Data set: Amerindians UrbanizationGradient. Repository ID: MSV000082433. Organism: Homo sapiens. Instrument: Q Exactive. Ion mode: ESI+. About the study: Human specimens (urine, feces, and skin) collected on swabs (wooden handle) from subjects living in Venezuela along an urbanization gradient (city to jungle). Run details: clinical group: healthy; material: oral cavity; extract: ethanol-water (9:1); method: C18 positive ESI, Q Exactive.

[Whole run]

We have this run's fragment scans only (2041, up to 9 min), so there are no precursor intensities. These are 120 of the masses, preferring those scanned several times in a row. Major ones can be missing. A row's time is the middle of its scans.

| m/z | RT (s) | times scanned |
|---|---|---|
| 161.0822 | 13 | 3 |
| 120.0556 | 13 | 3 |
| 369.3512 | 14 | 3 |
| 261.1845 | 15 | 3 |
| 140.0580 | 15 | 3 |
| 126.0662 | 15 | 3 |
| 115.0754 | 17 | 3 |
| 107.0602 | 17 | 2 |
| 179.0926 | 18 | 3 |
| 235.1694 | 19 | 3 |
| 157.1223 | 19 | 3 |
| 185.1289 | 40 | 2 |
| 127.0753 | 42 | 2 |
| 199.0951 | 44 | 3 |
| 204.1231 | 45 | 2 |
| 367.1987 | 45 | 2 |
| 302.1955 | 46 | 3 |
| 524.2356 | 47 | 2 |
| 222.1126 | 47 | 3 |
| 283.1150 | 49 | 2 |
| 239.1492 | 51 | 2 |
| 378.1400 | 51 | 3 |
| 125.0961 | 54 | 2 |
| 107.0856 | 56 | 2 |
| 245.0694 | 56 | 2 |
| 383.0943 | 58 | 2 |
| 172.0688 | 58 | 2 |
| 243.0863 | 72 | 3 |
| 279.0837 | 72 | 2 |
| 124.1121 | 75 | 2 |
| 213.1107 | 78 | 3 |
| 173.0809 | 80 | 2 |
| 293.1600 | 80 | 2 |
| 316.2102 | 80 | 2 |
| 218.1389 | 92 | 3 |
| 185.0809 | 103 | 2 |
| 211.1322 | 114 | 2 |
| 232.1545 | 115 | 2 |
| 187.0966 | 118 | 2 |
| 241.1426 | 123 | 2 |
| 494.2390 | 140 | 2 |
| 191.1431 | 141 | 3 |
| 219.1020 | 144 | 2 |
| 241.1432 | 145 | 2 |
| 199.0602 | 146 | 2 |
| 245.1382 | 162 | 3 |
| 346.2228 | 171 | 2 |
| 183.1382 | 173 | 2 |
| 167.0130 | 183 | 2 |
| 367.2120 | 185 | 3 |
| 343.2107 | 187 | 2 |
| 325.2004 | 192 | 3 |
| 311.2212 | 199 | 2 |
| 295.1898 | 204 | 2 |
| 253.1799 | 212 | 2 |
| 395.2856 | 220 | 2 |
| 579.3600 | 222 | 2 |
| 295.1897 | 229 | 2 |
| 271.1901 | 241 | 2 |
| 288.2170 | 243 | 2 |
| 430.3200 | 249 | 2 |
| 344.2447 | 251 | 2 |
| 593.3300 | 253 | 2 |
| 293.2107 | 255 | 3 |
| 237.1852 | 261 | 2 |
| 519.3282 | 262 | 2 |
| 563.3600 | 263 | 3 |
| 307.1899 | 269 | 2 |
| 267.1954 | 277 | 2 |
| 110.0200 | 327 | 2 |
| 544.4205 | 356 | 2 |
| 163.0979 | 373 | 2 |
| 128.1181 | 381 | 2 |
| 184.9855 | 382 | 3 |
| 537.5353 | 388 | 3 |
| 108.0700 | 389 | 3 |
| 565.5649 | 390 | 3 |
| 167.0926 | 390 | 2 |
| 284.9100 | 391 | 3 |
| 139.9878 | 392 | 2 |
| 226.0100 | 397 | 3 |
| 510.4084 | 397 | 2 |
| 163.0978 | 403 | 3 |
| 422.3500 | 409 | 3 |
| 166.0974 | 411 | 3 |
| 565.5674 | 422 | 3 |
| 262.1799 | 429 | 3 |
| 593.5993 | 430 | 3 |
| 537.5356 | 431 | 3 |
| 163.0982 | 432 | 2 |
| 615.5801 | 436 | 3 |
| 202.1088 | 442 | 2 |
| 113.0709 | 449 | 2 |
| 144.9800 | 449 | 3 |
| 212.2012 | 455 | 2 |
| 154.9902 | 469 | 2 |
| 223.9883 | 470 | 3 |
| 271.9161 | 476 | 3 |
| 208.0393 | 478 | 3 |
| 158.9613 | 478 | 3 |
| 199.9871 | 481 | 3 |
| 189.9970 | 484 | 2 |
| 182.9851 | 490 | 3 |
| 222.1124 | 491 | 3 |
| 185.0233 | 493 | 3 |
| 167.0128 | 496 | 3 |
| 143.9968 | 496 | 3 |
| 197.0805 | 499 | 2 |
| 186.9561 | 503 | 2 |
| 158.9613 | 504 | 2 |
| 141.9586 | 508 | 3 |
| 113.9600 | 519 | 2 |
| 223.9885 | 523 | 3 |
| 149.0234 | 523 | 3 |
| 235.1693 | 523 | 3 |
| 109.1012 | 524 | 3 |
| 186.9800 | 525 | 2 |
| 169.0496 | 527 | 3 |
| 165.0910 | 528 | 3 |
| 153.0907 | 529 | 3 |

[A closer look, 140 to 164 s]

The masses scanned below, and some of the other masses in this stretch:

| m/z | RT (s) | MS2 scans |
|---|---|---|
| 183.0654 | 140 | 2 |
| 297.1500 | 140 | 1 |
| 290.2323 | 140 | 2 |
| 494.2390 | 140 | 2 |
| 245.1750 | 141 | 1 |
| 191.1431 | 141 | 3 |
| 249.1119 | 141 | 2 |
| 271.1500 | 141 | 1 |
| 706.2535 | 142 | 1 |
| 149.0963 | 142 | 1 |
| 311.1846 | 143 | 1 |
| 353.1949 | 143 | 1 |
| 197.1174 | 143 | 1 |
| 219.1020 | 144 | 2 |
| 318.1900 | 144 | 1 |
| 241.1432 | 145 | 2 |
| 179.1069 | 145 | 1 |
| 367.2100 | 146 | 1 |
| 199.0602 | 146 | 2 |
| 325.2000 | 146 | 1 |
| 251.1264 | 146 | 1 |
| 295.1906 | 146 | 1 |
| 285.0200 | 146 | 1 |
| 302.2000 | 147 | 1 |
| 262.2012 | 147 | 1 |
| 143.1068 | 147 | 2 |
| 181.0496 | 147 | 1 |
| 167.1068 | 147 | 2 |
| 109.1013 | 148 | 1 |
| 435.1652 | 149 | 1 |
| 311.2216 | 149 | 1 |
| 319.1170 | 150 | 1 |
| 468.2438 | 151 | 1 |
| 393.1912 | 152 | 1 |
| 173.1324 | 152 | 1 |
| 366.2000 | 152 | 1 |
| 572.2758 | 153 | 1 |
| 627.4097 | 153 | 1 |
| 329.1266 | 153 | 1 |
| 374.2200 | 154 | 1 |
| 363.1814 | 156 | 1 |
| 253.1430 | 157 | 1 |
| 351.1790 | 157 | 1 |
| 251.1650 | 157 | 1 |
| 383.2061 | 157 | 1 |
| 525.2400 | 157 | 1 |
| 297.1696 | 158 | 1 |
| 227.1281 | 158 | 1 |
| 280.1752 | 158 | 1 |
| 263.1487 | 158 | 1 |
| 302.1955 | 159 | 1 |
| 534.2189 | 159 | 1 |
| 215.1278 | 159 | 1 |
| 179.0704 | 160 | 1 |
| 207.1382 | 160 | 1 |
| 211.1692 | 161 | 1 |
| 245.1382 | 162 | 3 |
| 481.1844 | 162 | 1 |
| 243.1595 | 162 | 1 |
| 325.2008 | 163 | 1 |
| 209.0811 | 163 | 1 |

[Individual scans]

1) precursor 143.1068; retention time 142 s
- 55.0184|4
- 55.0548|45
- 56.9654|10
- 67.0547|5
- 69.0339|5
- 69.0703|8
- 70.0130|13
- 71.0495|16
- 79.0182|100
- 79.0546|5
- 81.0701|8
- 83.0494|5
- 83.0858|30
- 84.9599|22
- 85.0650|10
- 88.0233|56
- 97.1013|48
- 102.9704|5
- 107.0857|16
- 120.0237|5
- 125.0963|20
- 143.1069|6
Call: Composition C8H15O2+; not identified further. Possibly formed in the source. Some main peaks are unassigned, so the spectrum may be mixed.

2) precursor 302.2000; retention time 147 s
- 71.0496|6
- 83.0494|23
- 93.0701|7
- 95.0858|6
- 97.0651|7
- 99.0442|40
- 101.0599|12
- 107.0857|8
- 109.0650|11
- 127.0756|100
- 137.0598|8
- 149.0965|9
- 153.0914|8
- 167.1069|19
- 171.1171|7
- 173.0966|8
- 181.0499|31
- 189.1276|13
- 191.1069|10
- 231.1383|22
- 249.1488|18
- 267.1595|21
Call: By mass alone: 109.0650 C7H9O+, 107.0857 C8H11+, 97.0651 C6H9O+, 95.0858 C7H11+, 93.0701 C7H9+, 83.0494 C5H7O+, 71.0496 C4H7O+.

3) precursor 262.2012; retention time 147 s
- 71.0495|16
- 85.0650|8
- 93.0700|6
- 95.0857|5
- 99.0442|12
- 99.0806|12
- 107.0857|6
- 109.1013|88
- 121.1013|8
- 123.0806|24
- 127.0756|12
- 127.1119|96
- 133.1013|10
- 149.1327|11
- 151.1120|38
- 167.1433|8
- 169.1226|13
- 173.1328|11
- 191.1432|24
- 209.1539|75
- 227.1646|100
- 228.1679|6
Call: Likely formula C13H24O4 ([M+NH4]+, ion C13H28NO4+). Confidence 0.99.
Assigned peaks:
227.1646 = C13H23O3+
209.1539 = C13H21O2+
191.1432 = C13H19O+
173.1328 = C13H17+
169.1226 = C10H17O2+
167.1433 = C11H19O+
151.1120 = C10H15O+
149.1327 = C11H17+
127.1119 = C8H15O+
127.0756 = C7H11O2+
109.1013 = C8H13+
107.0857 = C8H11+
99.0806 = C6H11O+
99.0442 = C5H7O2+
95.0857 = C7H11+
93.0700 = C7H9+
85.0650 = C5H9O+
71.0495 = C4H7O+
Ranked candidates for C13H24O4 [M+NH4]+:
11% CC(=O)CCC(O)C1(C)CCC(C(C)(C)O)O1
89% other

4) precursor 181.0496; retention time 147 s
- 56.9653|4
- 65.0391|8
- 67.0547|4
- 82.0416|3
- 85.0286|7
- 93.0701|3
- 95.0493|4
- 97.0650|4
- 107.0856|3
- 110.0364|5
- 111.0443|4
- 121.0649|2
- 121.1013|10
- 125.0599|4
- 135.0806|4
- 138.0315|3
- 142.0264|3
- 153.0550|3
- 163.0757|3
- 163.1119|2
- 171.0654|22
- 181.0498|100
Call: Tentatively Syringic acid, COc1cc(C(=O)O)cc(OC)c1O (C9H10O5, [M+H-H2O]+). Confidence 0.57.
Assigned peaks:
181.0498 = precursor
153.0550 = C8H9O3+
142.0264 = C6H6O4+•
138.0315 = C7H6O3+•
125.0599 = C7H9O2+
111.0443 = C6H7O2+
110.0364 = C6H6O2+•
97.0650 = C6H9O+
95.0493 = C6H7O+
93.0701 = C7H9+
85.0286 = C4H5O2+
67.0547 = C5H7+
65.0391 = C5H5+
Ranked candidates for C9H10O5 [M+H-H2O]+:
57% Syringic acid, COc1cc(C(=O)O)cc(OC)c1O
5% 3-Hydroxy-4,5-dimethoxybenzoic acid, COc1cc(C(=O)O)cc(O)c1OC
38% other

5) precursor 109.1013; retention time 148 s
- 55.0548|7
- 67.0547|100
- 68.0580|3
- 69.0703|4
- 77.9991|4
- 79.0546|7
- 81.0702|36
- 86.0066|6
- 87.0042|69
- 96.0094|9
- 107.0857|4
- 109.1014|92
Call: Composition C8H13+; not identified further. Confidence 1.00.
Assigned peaks:
109.1014 = precursor
81.0702 = C6H9+
79.0546 = C6H7+
69.0703 = C5H9+
67.0547 = C5H7+
55.0548 = C4H7+

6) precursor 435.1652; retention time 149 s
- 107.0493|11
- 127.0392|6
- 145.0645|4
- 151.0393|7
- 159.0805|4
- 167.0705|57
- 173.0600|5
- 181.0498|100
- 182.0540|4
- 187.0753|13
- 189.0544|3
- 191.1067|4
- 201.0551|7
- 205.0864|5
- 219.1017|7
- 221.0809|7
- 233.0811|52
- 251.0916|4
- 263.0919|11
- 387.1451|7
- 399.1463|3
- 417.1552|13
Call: Likely formula C22H26O9 ([M+H]+, ion C22H27O9+). Confidence 0.97.
Assigned peaks:
417.1552 = C22H25O8+
387.1451 = C21H23O7+
263.0919 = C14H15O5+
233.0811 = C13H13O4+
221.0809 = C12H13O4+
219.1017 = C13H15O3+
205.0864 = C12H13O3+
201.0551 = C12H9O3+
187.0753 = C12H11O2+
181.0498 = C9H9O4+
173.0600 = C11H9O2+
167.0705 = C9H11O3+
159.0805 = C11H11O+
151.0393 = C8H7O3+
127.0392 = C6H7O3+
107.0493 = C7H7O+
Ranked candidates for C22H26O9 [M+H]+:
45% Ciwujiatone, COc1cc(C(=O)C2COC(c3cc(OC)c(O)c(OC)c3)C2CO)cc(OC)c1O
3% COc1cc(C2OCC3C2COC3(O)c2cc(OC)c(O)c(OC)c2)cc(OC)c1O (in silico)
52% other

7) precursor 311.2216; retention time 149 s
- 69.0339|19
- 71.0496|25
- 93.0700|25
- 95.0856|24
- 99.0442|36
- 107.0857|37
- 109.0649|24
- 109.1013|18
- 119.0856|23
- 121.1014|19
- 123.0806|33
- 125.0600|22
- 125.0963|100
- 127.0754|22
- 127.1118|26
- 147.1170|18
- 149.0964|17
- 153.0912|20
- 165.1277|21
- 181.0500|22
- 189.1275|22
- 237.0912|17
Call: Tentatively the lipid FA 18:3;O2 (C18H30O4, [M+H]+). Confidence 0.57.
Assigned peaks:
165.1277 = C11H17O+
153.0912 = C9H13O2+
149.0964 = C10H13O+
147.1170 = C11H15+
127.1118 = C8H15O+
127.0754 = C7H11O2+
125.0600 = C7H9O2+
119.0856 = C9H11+
109.1013 = C8H13+
109.0649 = C7H9O+
107.0857 = C8H11+
99.0442 = C5H7O2+
95.0856 = C7H11+
93.0700 = C7H9+
71.0496 = C4H7O+
69.0339 = C4H5O+

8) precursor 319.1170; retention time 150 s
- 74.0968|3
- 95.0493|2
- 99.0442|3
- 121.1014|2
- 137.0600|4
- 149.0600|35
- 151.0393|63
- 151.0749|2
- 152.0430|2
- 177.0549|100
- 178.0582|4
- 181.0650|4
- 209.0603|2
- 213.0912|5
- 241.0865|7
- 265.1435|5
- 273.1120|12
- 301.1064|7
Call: Likely formula C17H18O6 ([M+H]+, ion C17H19O6+). Confidence 0.99.
Assigned peaks:
301.1064 = C17H17O5+
273.1120 = C16H17O4+
241.0865 = C15H13O3+
213.0912 = C14H13O2+
177.0549 = C10H9O3+
151.0393 = C8H7O3+
149.0600 = C9H9O2+
Ranked candidates for C17H18O6 [M+H]+:
41% COc1cc(C(=O)C(CO)c2ccc(O)c(OC)c2)ccc1O
18% Erone, COc1cc(C(=O)C(CO)Oc2ccccc2OC)ccc1O
7% COc1ccc(C(=O)C(O)Cc2ccc(O)c(OC)c2)c(O)c1
4% COc1ccc(O)c(C(=O)C(CO)c2ccc(OC)c(O)c2)c1
30% other

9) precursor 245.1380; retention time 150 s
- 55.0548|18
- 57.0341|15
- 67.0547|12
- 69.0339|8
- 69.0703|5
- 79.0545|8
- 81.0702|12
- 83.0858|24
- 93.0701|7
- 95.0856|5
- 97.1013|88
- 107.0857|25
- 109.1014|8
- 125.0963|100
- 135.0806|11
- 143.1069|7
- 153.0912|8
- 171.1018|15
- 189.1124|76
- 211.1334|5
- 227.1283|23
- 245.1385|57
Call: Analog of Diethyl 2-methyl-3-oxosuccinate (CCOC(=O)C(=O)C(C)C(=O)OCC); mass difference +42.0470, +C3H6. So [M+H]+ of C12H20O5. Treat the relationship as a lead only.
Assigned peaks:
245.1385 = precursor
189.1124 = C9H17O4+
171.1018 = C9H15O3+
153.0912 = C9H13O2+
109.1014 = C8H13+
107.0857 = C8H11+
97.1013 = C7H13+
93.0701 = C7H9+
83.0858 = C6H11+
81.0702 = C6H9+
79.0545 = C6H7+
69.0703 = C5H9+
69.0339 = C4H5O+
67.0547 = C5H7+
57.0341 = C3H5O+
55.0548 = C4H7+

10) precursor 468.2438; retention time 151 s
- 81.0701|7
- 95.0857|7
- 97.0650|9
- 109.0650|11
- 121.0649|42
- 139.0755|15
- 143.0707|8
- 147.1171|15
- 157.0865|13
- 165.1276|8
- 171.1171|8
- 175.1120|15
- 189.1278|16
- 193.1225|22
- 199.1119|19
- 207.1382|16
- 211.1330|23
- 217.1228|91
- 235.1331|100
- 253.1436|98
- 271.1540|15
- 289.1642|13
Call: Likely formula C20H34O11 ([M+NH4]+, ion C20H38NO11+). Confidence 0.99.
Assigned peaks:
289.1642 = C14H25O6+
271.1540 = C14H23O5+
253.1436 = C14H21O4+
235.1331 = C14H19O3+
217.1228 = C14H17O2+
211.1330 = C12H19O3+
207.1382 = C13H19O2+
199.1119 = C14H15O+
193.1225 = C12H17O2+
189.1278 = C13H17O+
175.1120 = C12H15O+
171.1171 = C13H15+
165.1276 = C11H17O+
157.0865 = C8H13O3+
147.1171 = C11H15+
143.0707 = C7H11O3+
139.0755 = C8H11O2+
121.0649 = C8H9O+
109.0650 = C7H9O+
97.0650 = C6H9O+
95.0857 = C7H11+
81.0701 = C6H9+

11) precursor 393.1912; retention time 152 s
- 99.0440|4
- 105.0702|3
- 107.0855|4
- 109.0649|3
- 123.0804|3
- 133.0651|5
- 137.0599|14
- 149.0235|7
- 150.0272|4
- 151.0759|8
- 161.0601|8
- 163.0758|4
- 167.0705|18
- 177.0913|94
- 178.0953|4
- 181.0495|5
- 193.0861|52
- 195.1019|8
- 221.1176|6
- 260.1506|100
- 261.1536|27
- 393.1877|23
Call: Likely formula C21H28O7 ([M+H]+, ion C21H29O7+). Confidence 0.72.
Assigned peaks:
393.1877 = precursor
221.1176 = C13H17O3+
195.1019 = C11H15O3+
193.0861 = C11H13O3+
181.0495 = C9H9O4+
177.0913 = C11H13O2+
167.0705 = C9H11O3+
163.0758 = C10H11O2+
161.0601 = C10H9O2+
151.0759 = C9H11O2+
149.0235 = C8H5O3+
137.0599 = C8H9O2+
133.0651 = C9H9O+

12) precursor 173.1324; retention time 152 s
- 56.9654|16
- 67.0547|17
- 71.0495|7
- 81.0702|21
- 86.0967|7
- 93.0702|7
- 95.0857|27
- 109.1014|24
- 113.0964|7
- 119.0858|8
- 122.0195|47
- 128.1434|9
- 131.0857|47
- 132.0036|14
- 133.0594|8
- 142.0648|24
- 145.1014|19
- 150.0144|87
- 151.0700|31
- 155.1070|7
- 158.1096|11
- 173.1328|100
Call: Tentative composition C13H17+.

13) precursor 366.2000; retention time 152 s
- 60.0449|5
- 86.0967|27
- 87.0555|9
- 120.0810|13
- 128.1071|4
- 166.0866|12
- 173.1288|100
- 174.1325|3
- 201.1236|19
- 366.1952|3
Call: [M+H]+ of C18H27N3O5; a weak lead is Ser-Leu-Phe, CC(C)CC(NC(=O)C(N)CO)C(=O)NC(Cc1ccccc1)C(=O)O or something close to it. Confidence 0.53.
Assigned peaks:
201.1236 = C9H17N2O3+
173.1288 = C8H17N2O2+
166.0866 = C9H12NO2+
120.0810 = C8H10N+
87.0555 = C3H7N2O+
86.0967 = C5H12N+
60.0449 = C2H6NO+
Ranked candidates for C18H27N3O5 [M+H]+:
26% Ser-Leu-Phe, CC(C)CC(NC(=O)C(N)CO)C(=O)NC(Cc1ccccc1)C(=O)O
7% Ser-Ile-Phe, CCC(C)C(NC(=O)C(N)CO)C(=O)NC(Cc1ccccc1)C(=O)O
67% other

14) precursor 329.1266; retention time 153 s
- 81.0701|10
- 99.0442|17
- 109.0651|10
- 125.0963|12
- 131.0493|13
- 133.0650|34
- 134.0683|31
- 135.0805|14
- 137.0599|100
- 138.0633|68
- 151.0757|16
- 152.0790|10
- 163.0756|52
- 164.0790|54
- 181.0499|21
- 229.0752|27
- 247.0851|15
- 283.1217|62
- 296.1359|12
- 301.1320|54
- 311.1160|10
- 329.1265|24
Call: Likely metal adduct ion. This scan alone may not settle the call. Confidence 0.77.

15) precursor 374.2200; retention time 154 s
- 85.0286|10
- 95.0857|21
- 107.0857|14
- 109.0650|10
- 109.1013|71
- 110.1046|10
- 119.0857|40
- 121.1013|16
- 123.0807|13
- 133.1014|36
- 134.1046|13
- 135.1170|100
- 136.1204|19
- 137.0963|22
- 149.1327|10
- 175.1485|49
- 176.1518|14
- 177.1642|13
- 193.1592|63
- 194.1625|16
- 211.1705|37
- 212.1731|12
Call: By mass alone: 149.1327 C11H17+, 135.1170 C10H15+, 119.0857 C9H11+, 109.1013 C8H13+, 107.0857 C8H11+, 95.0857 C7H11+, 85.0286 C4H5O2+.

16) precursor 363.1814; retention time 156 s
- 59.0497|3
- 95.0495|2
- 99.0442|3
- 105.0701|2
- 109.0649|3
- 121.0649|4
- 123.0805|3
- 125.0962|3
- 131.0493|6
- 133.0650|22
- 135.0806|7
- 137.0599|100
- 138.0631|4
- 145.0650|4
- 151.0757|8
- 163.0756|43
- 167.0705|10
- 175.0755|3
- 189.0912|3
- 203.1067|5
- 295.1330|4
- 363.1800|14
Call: Composition C20H27O6+; not identified further. Confidence 1.00.
Assigned peaks:
363.1800 = precursor
295.1330 = C19H19O3+
203.1067 = C13H15O2+
167.0705 = C9H11O3+
163.0756 = C10H11O2+
151.0757 = C9H11O2+
137.0599 = C8H9O2+
133.0650 = C9H9O+
131.0493 = C9H7O+

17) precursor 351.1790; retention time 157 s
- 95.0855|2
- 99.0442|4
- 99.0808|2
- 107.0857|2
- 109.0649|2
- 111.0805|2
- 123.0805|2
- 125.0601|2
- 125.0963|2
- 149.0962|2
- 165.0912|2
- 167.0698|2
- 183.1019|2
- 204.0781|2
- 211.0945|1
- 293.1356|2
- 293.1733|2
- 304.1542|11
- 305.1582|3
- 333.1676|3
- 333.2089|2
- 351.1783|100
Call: Likely formula C17H28O6 ([M+Na]+, ion C17H28NaO6+). Confidence 0.87.
Assigned peaks:
351.1783 = precursor
333.1676 = C17H26NaO5+
293.1733 = C15H26NaO4+
293.1356 = C14H22NaO5+
211.0945 = C9H16NaO4+
183.1019 = C10H15O3+
167.0698 = C9H11O3+
165.0912 = C10H13O2+
149.0962 = C10H13O+
125.0601 = C7H9O2+
111.0805 = C7H11O+
109.0649 = C7H9O+
107.0857 = C8H11+
99.0808 = C6H11O+
99.0442 = C5H7O2+
95.0855 = C7H11+

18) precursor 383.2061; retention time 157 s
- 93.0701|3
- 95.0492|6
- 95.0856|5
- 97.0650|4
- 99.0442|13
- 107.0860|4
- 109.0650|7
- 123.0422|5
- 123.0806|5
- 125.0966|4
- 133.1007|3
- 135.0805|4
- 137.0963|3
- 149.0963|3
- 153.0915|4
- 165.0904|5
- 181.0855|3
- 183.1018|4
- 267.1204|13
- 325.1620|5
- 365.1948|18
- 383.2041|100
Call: Mass differences fit H2O to 365.1948. By mass alone: 109.0650 C7H9O+, 107.0860 C8H11+, 97.0650 C6H9O+, 95.0856 C7H11+, 93.0701 C7H9+.

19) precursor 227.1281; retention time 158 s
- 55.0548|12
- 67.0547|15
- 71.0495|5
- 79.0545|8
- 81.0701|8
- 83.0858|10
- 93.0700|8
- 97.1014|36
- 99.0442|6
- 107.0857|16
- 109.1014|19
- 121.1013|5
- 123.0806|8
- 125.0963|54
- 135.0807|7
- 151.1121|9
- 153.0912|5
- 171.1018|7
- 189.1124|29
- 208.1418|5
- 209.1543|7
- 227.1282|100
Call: Appears at about the same time as scan 9, and the two masses fit one molecule, C12H20O5, as [M+H]+ there and [M+H-H2O]+ here. The ion is then C12H19O4+.
Assigned peaks:
227.1282 = precursor
189.1124 = C9H17O4+
171.1018 = C9H15O3+
153.0912 = C9H13O2+
151.1121 = C10H15O+
109.1014 = C8H13+
107.0857 = C8H11+
99.0442 = C5H7O2+
97.1014 = C7H13+
93.0700 = C7H9+
83.0858 = C6H11+
81.0701 = C6H9+
79.0545 = C6H7+
71.0495 = C4H7O+
67.0547 = C5H7+
55.0548 = C4H7+

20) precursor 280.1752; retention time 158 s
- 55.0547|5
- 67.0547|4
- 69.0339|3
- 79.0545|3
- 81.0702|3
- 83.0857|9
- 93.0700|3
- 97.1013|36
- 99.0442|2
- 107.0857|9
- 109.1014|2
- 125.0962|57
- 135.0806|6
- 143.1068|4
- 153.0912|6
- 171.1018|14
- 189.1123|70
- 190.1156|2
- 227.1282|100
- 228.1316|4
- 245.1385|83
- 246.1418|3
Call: Likely formula C12H22O6 ([M+NH4]+, ion C12H26NO6+). Confidence 1.00.
Assigned peaks:
245.1385 = C12H21O5+
227.1282 = C12H19O4+
189.1123 = C9H17O4+
171.1018 = C9H15O3+
153.0912 = C9H13O2+
143.1068 = C8H15O2+
107.0857 = C8H11+
97.1013 = C7H13+
83.0857 = C6H11+
67.0547 = C5H7+
55.0547 = C4H7+

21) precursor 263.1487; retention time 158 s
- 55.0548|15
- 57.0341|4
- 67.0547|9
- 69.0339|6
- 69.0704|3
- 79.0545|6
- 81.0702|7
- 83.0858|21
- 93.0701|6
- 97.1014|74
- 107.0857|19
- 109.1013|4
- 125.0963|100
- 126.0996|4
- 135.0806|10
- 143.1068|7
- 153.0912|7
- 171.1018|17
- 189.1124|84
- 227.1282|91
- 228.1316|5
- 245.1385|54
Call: Comes out with scan 20, and the two masses fit one molecule, C12H22O6, as [M+NH4]+ there and [M+H]+ here. Tentative: MG 9:1;O2 (C12H22O6, [M+H]+).
Assigned peaks:
245.1385 = C12H21O5+
227.1282 = C12H19O4+
189.1124 = C9H17O4+
171.1018 = C9H15O3+
153.0912 = C9H13O2+
143.1068 = C8H15O2+
109.1013 = C8H13+
107.0857 = C8H11+
97.1014 = C7H13+
93.0701 = C7H9+
83.0858 = C6H11+
81.0702 = C6H9+
79.0545 = C6H7+
69.0704 = C5H9+
69.0339 = C4H5O+
67.0547 = C5H7+
57.0341 = C3H5O+
55.0548 = C4H7+

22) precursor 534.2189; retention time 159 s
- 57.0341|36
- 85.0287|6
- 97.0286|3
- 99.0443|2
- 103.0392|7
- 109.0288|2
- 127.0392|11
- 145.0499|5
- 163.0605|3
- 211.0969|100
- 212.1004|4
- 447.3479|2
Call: Likely formula C23H32O13 ([M+NH4]+, ion C23H36NO13+). Confidence 0.89.
Assigned peaks:
211.0969 = C11H15O4+
145.0499 = C6H9O4+
127.0392 = C6H7O3+
103.0392 = C4H7O3+
85.0287 = C4H5O2+
57.0341 = C3H5O+

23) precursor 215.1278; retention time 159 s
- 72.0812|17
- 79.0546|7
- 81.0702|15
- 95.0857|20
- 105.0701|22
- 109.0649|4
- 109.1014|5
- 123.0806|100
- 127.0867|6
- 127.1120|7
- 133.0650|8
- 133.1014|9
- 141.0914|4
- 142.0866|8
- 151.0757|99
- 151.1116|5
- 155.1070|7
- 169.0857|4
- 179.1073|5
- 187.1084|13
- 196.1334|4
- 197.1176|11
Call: Likely formula C11H18O4 ([M+H]+, ion C11H19O4+). Confidence 0.90.
Assigned peaks:
197.1176 = C11H17O3+
179.1073 = C11H15O2+
155.1070 = C9H15O2+
151.1116 = C10H15O+
151.0757 = C9H11O2+
133.0650 = C9H9O+
127.1120 = C8H15O+
109.1014 = C8H13+
109.0649 = C7H9O+
105.0701 = C8H9+
95.0857 = C7H11+
81.0702 = C6H9+
79.0546 = C6H7+
Ranked candidates for C11H18O4 [M+H]+:
11% COC(=O)CCC=CCCCC(=O)OC (in silico)
9% dimethyl 2-(4-methylpent-4-enyl)propanedioate, C=C(C)CCCC(C(=O)OC)C(=O)OC
4% dimethyl (Z)-3-methyloct-2-enedioate, COC(=O)C=C(C)CCCCC(=O)OC
76% other

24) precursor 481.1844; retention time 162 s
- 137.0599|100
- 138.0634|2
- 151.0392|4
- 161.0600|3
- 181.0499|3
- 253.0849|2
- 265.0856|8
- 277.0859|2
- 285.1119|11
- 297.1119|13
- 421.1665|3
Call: Likely formula C27H28O8 ([M+H]+, ion C27H29O8+). Confidence 0.78.
Assigned peaks:
297.1119 = C18H17O4+
285.1119 = C17H17O4+
265.0856 = C17H13O3+
151.0392 = C8H7O3+
137.0599 = C8H9O2+

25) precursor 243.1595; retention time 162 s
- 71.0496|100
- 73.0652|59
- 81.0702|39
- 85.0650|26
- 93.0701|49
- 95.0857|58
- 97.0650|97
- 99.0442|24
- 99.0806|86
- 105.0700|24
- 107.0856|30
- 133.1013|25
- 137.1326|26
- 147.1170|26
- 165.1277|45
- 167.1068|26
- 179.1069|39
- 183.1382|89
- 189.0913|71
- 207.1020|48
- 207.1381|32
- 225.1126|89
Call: Likely formula C13H22O4 ([M+H]+, ion C13H23O4+). Confidence 0.88.
Assigned peaks:
207.1381 = C13H19O2+
183.1382 = C11H19O2+
179.1069 = C11H15O2+
167.1068 = C10H15O2+
165.1277 = C11H17O+
147.1170 = C11H15+
137.1326 = C10H17+
107.0856 = C8H11+
105.0700 = C8H9+
99.0806 = C6H11O+
99.0442 = C5H7O2+
97.0650 = C6H9O+
95.0857 = C7H11+
93.0701 = C7H9+
85.0650 = C5H9O+
81.0702 = C6H9+
73.0652 = C4H9O+
71.0496 = C4H7O+

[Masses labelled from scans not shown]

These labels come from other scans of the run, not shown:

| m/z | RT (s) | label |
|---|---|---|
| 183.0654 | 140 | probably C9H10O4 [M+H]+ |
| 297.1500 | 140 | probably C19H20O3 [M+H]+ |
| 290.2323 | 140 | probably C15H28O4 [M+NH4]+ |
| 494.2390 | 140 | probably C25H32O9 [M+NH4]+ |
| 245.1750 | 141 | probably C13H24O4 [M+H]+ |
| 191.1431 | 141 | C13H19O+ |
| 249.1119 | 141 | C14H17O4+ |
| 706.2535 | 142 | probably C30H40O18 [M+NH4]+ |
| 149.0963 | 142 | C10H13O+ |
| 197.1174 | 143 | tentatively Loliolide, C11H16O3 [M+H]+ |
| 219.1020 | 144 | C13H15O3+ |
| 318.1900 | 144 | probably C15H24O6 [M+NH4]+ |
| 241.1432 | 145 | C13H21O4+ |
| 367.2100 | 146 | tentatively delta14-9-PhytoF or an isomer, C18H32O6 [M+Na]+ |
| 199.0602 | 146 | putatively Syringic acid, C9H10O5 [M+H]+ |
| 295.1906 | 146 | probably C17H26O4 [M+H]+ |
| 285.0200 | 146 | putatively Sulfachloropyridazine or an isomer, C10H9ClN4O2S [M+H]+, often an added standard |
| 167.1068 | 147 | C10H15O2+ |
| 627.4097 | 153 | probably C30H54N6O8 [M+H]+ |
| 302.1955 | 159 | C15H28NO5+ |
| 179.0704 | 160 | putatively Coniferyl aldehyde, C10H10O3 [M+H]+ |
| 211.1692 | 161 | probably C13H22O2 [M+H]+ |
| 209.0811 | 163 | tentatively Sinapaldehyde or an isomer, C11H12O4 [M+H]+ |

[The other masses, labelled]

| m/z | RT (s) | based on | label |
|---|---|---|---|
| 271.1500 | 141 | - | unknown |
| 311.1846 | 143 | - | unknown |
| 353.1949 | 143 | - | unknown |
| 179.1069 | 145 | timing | probably [M+H-H2O]+ of the molecule that gives 197.1174 (tentatively Loliolide) |
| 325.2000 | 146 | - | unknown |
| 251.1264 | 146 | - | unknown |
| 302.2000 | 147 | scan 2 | unknown |
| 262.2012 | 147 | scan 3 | probably C13H24O4 [M+NH4]+ |
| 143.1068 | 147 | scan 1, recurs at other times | probably C8H15O2+ (the spectrum may be mixed) (perhaps background, or a peak's tail) |
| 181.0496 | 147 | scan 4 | tentatively Syringic acid, C9H10O5 [M+H-H2O]+ |
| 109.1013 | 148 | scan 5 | C8H13+ |
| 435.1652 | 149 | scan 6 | probably C22H26O9 [M+H]+ |
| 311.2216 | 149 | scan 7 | tentatively FA 18:3;O2, C18H30O4 [M+H]+ |
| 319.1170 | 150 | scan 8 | probably C17H18O6 [M+H]+ |
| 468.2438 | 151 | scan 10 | probably C20H34O11 [M+NH4]+ |
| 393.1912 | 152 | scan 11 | probably C21H28O7 [M+H]+ |
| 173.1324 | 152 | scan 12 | tentatively C13H17+ |
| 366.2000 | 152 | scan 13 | tentatively Ser-Leu-Phe or an isomer, C18H27N3O5 [M+H]+ |
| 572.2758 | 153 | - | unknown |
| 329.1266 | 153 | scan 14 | probably a metal adduct ion |
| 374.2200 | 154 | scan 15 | unknown |
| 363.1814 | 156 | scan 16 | C20H27O6+ |
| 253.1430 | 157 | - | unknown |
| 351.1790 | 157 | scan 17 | probably C17H28O6 [M+Na]+ |
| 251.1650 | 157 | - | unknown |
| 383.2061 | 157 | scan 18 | unknown |
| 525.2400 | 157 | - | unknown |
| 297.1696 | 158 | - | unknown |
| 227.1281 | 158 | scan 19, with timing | probably [M+H-2H2O]+ of the molecule that gives 263.1487 (tentatively MG 9:1;O2 or an isomer) |
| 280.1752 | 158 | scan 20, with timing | probably [M+NH4]+ of the molecule that gives 263.1487 (tentatively MG 9:1;O2 or an isomer) |
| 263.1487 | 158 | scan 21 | tentatively MG 9:1;O2 or an isomer, C12H22O6 [M+H]+ |
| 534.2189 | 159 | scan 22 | probably C23H32O13 [M+NH4]+ |
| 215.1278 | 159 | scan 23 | probably C11H18O4 [M+H]+ |
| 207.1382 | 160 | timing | probably [M+H-2H2O]+ of the molecule that gives 243.1595 (C13H22O4) |
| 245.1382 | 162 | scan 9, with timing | probably [M+H-H2O]+ of the molecule that gives 263.1487 (tentatively MG 9:1;O2 or an isomer) |
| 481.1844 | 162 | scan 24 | probably C27H28O8 [M+H]+ |
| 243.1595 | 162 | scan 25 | probably C13H22O4 [M+H]+ |
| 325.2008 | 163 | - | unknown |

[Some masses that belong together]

- At 143 s, 2 masses probably come from one molecule, tentatively Loliolide (C11H16O3): 197.1174 [M+H]+ and 179.1069 [M+H-H2O]+.
- At 158 s, 4 masses probably come from one molecule, tentatively MG 9:1;O2 or an isomer (C12H22O6): 263.1487 [M+H]+, 280.1752 [M+NH4]+, 245.1382 [M+H-H2O]+ and 227.1281 [M+H-2H2O]+.
- At 162 s, 2 masses probably come from one molecule, C13H22O4: 243.1595 [M+H]+ and 207.1382 [M+H-2H2O]+.